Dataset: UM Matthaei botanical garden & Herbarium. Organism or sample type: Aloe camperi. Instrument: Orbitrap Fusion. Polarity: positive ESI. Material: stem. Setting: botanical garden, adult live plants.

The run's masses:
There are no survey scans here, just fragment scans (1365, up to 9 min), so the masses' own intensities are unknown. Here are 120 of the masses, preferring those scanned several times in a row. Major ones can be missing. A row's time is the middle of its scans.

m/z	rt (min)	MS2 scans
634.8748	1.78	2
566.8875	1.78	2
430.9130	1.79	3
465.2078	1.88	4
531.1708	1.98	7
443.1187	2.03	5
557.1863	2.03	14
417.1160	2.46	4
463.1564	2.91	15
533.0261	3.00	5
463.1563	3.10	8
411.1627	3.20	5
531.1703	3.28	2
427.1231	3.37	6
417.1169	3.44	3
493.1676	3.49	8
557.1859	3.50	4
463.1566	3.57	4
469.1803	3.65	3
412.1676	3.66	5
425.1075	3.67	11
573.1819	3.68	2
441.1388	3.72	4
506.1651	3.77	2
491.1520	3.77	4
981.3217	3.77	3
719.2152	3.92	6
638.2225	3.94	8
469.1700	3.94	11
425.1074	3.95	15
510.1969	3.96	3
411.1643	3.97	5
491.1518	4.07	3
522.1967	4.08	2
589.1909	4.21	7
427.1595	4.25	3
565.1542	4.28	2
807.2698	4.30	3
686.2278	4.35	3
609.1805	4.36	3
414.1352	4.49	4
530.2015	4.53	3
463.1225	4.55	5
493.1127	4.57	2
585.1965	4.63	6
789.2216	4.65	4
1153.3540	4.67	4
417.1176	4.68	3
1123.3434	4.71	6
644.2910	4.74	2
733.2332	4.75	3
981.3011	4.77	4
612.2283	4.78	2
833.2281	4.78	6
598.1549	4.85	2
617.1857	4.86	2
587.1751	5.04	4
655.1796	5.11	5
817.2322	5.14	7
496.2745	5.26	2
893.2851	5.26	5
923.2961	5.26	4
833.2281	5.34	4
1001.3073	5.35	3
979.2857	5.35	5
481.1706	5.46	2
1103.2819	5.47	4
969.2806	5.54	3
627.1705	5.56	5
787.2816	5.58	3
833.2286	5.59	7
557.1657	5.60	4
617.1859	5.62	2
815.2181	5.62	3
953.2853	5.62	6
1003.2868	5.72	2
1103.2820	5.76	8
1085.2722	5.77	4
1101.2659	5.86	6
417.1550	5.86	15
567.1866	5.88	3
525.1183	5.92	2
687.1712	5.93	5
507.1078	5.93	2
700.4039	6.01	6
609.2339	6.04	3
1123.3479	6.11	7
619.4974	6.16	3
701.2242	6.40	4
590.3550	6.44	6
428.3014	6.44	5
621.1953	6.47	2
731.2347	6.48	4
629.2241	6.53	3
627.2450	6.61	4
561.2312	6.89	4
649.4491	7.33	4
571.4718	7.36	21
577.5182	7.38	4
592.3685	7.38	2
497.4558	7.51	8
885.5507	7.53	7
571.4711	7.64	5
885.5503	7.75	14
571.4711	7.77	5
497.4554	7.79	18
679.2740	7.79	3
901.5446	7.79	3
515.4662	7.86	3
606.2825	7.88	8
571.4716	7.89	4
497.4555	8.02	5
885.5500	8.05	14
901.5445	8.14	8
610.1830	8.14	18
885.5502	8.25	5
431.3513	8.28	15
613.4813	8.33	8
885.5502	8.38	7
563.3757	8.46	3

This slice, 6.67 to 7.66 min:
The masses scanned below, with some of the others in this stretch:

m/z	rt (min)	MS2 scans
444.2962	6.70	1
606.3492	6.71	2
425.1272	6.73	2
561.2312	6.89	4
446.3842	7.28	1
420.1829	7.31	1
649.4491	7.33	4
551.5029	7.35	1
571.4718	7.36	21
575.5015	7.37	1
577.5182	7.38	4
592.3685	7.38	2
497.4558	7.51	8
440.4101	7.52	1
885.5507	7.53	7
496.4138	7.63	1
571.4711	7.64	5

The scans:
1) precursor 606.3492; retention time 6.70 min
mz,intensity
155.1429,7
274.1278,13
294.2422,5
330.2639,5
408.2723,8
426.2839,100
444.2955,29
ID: Neutral losses: C6H10O5 to 444.2955. Ranked ion formulas (unconfirmed): C29H52NO12+ 0.54. Assuming C29H52NO12+: assigned product ions: 444.2955 C23H42NO7+, 426.2839 C23H40NO6+, 330.2639 C18H36NO4+, 294.2422 C18H32NO2+, 274.1278 C12H20NO6+, 155.1429 C10H19O+. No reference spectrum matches.

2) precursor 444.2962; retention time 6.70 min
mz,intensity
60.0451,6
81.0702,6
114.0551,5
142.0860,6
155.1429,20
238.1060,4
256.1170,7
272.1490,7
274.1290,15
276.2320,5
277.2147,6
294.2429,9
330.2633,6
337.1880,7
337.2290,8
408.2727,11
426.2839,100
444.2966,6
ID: Tentative composition C23H42NO7+. (p = 0.81).
Assigned peaks:
  60.0451 = C2H6NO+
  81.0702 = C6H9+
  114.0551 = C5H8NO2+
  142.0860 = C7H12NO2+
  155.1429 = C10H19O+
  256.1170 = C12H18NO5+
  272.1490 = C13H22NO5+
  274.1290 = C12H20NO6+
  276.2320 = C18H30NO+
  294.2429 = C18H32NO2+
  330.2633 = C18H36NO4+
  408.2727 = C23H38NO5+
  426.2839 = C23H40NO6+
  444.2966 = precursor

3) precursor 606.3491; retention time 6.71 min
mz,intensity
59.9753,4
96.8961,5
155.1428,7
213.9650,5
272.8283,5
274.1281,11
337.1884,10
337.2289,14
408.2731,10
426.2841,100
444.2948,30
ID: Neutral losses: C6H10O5 to 444.2948, C6H12O6 to 426.2841. No confident formula. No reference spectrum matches.

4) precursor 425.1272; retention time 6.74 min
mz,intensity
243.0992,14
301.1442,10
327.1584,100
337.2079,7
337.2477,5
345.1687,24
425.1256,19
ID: Ranked ion formulas (unconfirmed): C20H27O6P2+ 0.18. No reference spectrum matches.

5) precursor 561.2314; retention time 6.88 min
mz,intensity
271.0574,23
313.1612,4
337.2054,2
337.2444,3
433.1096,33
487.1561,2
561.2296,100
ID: Ion C27H38NaO11+, likely [M+Na]+ of C27H38O11; structure open. (p = 0.85).
Assigned peaks:
  271.0574 = C13H12NaO5+
  313.1612 = C14H26NaO6+
  433.1096 = C19H22NaO10+
  487.1561 = C23H28NaO10+
  561.2296 = precursor

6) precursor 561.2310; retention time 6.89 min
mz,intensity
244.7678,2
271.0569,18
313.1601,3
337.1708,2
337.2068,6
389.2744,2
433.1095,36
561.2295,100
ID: Ion C27H38NaO11+, likely [M+Na]+ of C27H38O11; structure open. (p = 0.84).
Assigned peaks:
  271.0569 = C13H12NaO5+
  433.1095 = C19H22NaO10+
  561.2295 = precursor

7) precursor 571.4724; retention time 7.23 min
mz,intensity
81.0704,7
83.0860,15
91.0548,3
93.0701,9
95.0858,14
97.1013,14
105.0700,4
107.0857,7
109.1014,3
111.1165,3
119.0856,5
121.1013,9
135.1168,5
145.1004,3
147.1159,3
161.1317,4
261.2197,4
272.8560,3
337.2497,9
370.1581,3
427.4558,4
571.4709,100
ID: Tentative composition C37H63O4+.
Assigned peaks:
  81.0704 = C6H9+
  83.0860 = C6H11+
  91.0548 = C7H7+
  93.0701 = C7H9+
  95.0858 = C7H11+
  97.1013 = C7H13+
  105.0700 = C8H9+
  107.0857 = C8H11+
  109.1014 = C8H13+
  111.1165 = C8H15+
  119.0856 = C9H11+
  121.1013 = C9H13+
  135.1168 = C10H15+
  145.1004 = C11H13+
  161.1317 = C12H17+
  571.4709 = precursor

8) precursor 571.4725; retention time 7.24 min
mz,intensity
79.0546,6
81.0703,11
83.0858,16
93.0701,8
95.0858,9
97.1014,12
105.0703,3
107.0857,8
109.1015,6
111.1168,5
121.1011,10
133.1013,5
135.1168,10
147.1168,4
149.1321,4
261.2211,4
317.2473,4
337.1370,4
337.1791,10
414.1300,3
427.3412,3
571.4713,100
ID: Tentative composition C37H63O4+.
Assigned peaks:
  79.0546 = C6H7+
  81.0703 = C6H9+
  83.0858 = C6H11+
  93.0701 = C7H9+
  95.0858 = C7H11+
  97.1014 = C7H13+
  105.0703 = C8H9+
  107.0857 = C8H11+
  109.1015 = C8H13+
  111.1168 = C8H15+
  121.1011 = C9H13+
  133.1013 = C10H13+
  135.1168 = C10H15+
  147.1168 = C11H15+
  149.1321 = C11H17+
  261.2211 = C18H29O+
  317.2473 = C21H33O2+
  571.4713 = precursor

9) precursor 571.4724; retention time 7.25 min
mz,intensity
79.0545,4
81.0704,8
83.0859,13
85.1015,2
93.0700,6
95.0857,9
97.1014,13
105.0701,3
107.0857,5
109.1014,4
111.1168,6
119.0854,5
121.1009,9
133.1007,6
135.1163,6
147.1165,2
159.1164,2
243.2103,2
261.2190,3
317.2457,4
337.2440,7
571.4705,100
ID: Tentative composition C37H63O4+.
Assigned peaks:
  79.0545 = C6H7+
  81.0704 = C6H9+
  83.0859 = C6H11+
  85.1015 = C6H13+
  93.0700 = C7H9+
  95.0857 = C7H11+
  97.1014 = C7H13+
  105.0701 = C8H9+
  107.0857 = C8H11+
  109.1014 = C8H13+
  111.1168 = C8H15+
  119.0854 = C9H11+
  121.1009 = C9H13+
  133.1007 = C10H13+
  135.1163 = C10H15+
  147.1165 = C11H15+
  159.1164 = C12H15+
  243.2103 = C18H27+
  571.4705 = precursor

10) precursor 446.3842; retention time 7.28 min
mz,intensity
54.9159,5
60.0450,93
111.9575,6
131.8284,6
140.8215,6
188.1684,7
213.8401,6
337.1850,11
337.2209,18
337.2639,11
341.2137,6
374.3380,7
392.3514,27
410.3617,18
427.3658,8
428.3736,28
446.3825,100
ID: Tentatively the lipid Cer 25:0;O4 (C25H51NO5, [M+H]+). (p = 0.58).
Assigned peaks:
  60.0450 = C2H6NO+
  392.3514 = C25H46NO2+
  410.3617 = C25H48NO3+
  428.3736 = C25H50NO4+
  446.3825 = precursor

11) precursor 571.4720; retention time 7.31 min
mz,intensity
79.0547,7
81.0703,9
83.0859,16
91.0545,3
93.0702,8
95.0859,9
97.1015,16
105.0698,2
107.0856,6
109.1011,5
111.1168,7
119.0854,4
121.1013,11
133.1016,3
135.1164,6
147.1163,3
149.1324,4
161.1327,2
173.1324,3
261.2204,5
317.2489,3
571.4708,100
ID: Composition C37H63O4+; not identified further. (p = 0.95).
Assigned peaks:
  79.0547 = C6H7+
  81.0703 = C6H9+
  83.0859 = C6H11+
  91.0545 = C7H7+
  93.0702 = C7H9+
  95.0859 = C7H11+
  97.1015 = C7H13+
  105.0698 = C8H9+
  107.0856 = C8H11+
  109.1011 = C8H13+
  111.1168 = C8H15+
  119.0854 = C9H11+
  121.1013 = C9H13+
  133.1016 = C10H13+
  135.1164 = C10H15+
  147.1163 = C11H15+
  149.1324 = C11H17+
  161.1327 = C12H17+
  173.1324 = C13H17+
  261.2204 = C18H29O+
  317.2489 = C21H33O2+
  571.4708 = precursor

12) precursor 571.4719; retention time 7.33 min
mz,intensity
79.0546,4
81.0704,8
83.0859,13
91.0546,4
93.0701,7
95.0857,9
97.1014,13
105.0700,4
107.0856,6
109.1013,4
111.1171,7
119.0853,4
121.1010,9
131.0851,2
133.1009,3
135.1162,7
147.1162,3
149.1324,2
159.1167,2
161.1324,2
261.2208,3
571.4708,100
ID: Composition C37H63O4+; not identified further. (p = 0.99).
Assigned peaks:
  79.0546 = C6H7+
  81.0704 = C6H9+
  83.0859 = C6H11+
  91.0546 = C7H7+
  93.0701 = C7H9+
  95.0857 = C7H11+
  97.1014 = C7H13+
  105.0700 = C8H9+
  107.0856 = C8H11+
  109.1013 = C8H13+
  111.1171 = C8H15+
  119.0853 = C9H11+
  121.1010 = C9H13+
  131.0851 = C10H11+
  133.1009 = C10H13+
  135.1162 = C10H15+
  147.1162 = C11H15+
  149.1324 = C11H17+
  159.1167 = C12H15+
  161.1324 = C12H17+
  261.2208 = C18H29O+
  571.4708 = precursor

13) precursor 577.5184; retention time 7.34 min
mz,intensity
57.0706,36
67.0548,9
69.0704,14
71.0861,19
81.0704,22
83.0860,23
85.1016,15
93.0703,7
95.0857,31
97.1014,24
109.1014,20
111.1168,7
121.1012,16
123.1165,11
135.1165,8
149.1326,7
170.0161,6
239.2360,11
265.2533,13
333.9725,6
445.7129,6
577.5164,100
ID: Composition C37H69O4+; not identified further. (p = 1.00).
Assigned peaks:
  57.0706 = C4H9+
  67.0548 = C5H7+
  69.0704 = C5H9+
  71.0861 = C5H11+
  81.0704 = C6H9+
  83.0860 = C6H11+
  85.1016 = C6H13+
  93.0703 = C7H9+
  95.0857 = C7H11+
  97.1014 = C7H13+
  109.1014 = C8H13+
  111.1168 = C8H15+
  121.1012 = C9H13+
  123.1165 = C9H15+
  135.1165 = C10H15+
  149.1326 = C11H17+
  239.2360 = C16H31O+
  265.2533 = C18H33O+
  577.5164 = precursor

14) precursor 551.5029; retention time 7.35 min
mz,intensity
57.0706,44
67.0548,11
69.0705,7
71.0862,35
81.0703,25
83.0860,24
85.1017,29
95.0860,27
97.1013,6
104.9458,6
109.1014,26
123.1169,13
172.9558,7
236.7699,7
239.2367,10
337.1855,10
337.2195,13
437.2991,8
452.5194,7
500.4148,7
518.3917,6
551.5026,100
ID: Tentative composition C35H67O4+.
Assigned peaks:
  57.0706 = C4H9+
  67.0548 = C5H7+
  69.0705 = C5H9+
  71.0862 = C5H11+
  81.0703 = C6H9+
  83.0860 = C6H11+
  85.1017 = C6H13+
  95.0860 = C7H11+
  97.1013 = C7H13+
  109.1014 = C8H13+
  123.1169 = C9H15+
  239.2367 = C16H31O+
  551.5026 = precursor

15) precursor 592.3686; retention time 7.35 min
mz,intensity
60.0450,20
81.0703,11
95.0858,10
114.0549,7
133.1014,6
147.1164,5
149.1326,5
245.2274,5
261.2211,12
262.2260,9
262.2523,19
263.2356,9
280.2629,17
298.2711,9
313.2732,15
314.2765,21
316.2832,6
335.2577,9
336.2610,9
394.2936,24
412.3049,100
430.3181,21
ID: Tentative composition C29H54NO11+. (p = 0.51).
Assigned peaks:
  60.0450 = C2H6NO+
  81.0703 = C6H9+
  95.0858 = C7H11+
  114.0549 = C5H8NO2+
  133.1014 = C10H13+
  147.1164 = C11H15+
  149.1326 = C11H17+
  245.2274 = C18H29+
  261.2211 = C18H29O+
  262.2523 = C18H32N+
  280.2629 = C18H34NO+
  313.2732 = C19H37O3+
  335.2577 = C21H35O3+
  412.3049 = C23H42NO5+
  430.3181 = C23H44NO6+

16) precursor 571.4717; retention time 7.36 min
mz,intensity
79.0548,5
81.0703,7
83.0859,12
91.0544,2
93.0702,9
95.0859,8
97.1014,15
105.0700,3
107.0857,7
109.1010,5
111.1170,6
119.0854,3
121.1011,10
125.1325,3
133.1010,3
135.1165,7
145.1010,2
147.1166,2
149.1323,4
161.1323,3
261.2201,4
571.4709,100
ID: Composition C37H63O4+; not identified further. (p = 0.99). Likely class: Glycerolipids.
Assigned peaks:
  79.0548 = C6H7+
  81.0703 = C6H9+
  83.0859 = C6H11+
  91.0544 = C7H7+
  93.0702 = C7H9+
  95.0859 = C7H11+
  97.1014 = C7H13+
  105.0700 = C8H9+
  107.0857 = C8H11+
  109.1010 = C8H13+
  111.1170 = C8H15+
  119.0854 = C9H11+
  121.1011 = C9H13+
  125.1325 = C9H17+
  133.1010 = C10H13+
  135.1165 = C10H15+
  145.1010 = C11H13+
  147.1166 = C11H15+
  149.1323 = C11H17+
  161.1323 = C12H17+
  571.4709 = precursor

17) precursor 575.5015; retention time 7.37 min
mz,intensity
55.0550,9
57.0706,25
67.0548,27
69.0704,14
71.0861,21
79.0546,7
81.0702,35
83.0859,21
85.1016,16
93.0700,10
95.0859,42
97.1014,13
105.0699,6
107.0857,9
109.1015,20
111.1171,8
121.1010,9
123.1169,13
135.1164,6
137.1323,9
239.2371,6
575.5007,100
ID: Ion C37H67O4+, likely [M+H-H2O]+ of C37H68O5; structure open. (p = 0.94). Likely class: Glycerolipids.
Assigned peaks:
  55.0550 = C4H7+
  57.0706 = C4H9+
  67.0548 = C5H7+
  69.0704 = C5H9+
  71.0861 = C5H11+
  79.0546 = C6H7+
  81.0702 = C6H9+
  83.0859 = C6H11+
  85.1016 = C6H13+
  93.0700 = C7H9+
  95.0859 = C7H11+
  97.1014 = C7H13+
  105.0699 = C8H9+
  107.0857 = C8H11+
  109.1015 = C8H13+
  111.1171 = C8H15+
  121.1010 = C9H13+
  123.1169 = C9H15+
  135.1164 = C10H15+
  137.1323 = C10H17+
  239.2371 = C16H31O+
  575.5007 = precursor

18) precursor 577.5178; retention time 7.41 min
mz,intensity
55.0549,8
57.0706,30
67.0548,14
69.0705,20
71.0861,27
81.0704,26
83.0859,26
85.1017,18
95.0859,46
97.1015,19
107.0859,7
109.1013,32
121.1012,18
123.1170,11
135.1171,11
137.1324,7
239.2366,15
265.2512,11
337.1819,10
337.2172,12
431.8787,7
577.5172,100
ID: Tentative composition C37H69O4+.
Assigned peaks:
  55.0549 = C4H7+
  57.0706 = C4H9+
  67.0548 = C5H7+
  69.0705 = C5H9+
  71.0861 = C5H11+
  81.0704 = C6H9+
  83.0859 = C6H11+
  85.1017 = C6H13+
  95.0859 = C7H11+
  97.1015 = C7H13+
  107.0859 = C8H11+
  109.1013 = C8H13+
  121.1012 = C9H13+
  123.1170 = C9H15+
  135.1171 = C10H15+
  137.1324 = C10H17+
  239.2366 = C16H31O+
  577.5172 = precursor

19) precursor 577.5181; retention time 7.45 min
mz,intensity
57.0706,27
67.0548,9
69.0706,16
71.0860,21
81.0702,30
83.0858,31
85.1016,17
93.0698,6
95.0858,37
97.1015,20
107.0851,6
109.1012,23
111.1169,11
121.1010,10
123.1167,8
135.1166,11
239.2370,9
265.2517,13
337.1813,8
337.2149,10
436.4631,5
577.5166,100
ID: Tentative composition C37H69O4+.
Assigned peaks:
  57.0706 = C4H9+
  67.0548 = C5H7+
  69.0706 = C5H9+
  71.0860 = C5H11+
  81.0702 = C6H9+
  83.0858 = C6H11+
  85.1016 = C6H13+
  93.0698 = C7H9+
  95.0858 = C7H11+
  97.1015 = C7H13+
  107.0851 = C8H11+
  109.1012 = C8H13+
  111.1169 = C8H15+
  121.1010 = C9H13+
  123.1167 = C9H15+
  135.1166 = C10H15+
  239.2370 = C16H31O+
  265.2517 = C18H33O+
  577.5166 = precursor

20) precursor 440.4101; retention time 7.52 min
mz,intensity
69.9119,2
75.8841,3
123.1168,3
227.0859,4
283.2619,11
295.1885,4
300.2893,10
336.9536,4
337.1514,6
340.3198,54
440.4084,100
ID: Ion C27H54NO3+, likely [M+H]+ of C27H53NO3; structure open. (p = 0.84).
Assigned peaks:
  123.1168 = C9H15+
  300.2893 = C18H38NO2+
  340.3198 = C21H42NO2+
  440.4084 = precursor
Candidates for C27H53NO3 [M+H]+, with the chance of each:
  CCCCCCCCCCCCCCCC(=O)OCCN1C(C)(C)CC(O)CC1(C)C (in silico): 0.22
  other: 0.78

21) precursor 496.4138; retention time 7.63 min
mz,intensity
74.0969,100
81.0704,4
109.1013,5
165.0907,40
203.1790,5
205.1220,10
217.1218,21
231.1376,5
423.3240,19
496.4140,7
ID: Ranked ion formulas (unconfirmed): C33H54NO2+ 0.88. Assuming C33H54NO2+: fragments: 423.3240 C29H43O2+, 231.1376 C15H19O2+, 217.1218 C14H17O2+, 205.1220 C13H17O2+, 203.1790 C15H23+, 165.0907 C10H13O2+, 109.1013 C8H13+, 81.0704 C6H9+, 74.0969 C4H12N+. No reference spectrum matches.

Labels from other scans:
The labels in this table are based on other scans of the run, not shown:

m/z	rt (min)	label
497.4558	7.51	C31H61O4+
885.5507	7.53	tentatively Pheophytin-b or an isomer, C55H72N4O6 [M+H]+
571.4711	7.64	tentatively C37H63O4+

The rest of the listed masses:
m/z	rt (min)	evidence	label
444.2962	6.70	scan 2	tentatively C23H42NO7+
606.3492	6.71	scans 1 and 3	unknown
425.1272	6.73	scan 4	unknown
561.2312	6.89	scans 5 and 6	probably C27H38O11 [M+Na]+
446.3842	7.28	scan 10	tentatively Cer 25:0;O4, C25H51NO5 [M+H]+
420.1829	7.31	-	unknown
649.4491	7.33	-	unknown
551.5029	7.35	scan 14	tentatively C35H67O4+
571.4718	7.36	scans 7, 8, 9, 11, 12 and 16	tentatively C37H63O4+
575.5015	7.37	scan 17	probably C37H68O5 [M+H-H2O]+
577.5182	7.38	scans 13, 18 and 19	C37H69O4+
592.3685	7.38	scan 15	tentatively C29H54NO11+
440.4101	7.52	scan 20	probably C27H53NO3 [M+H]+
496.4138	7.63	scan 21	unknown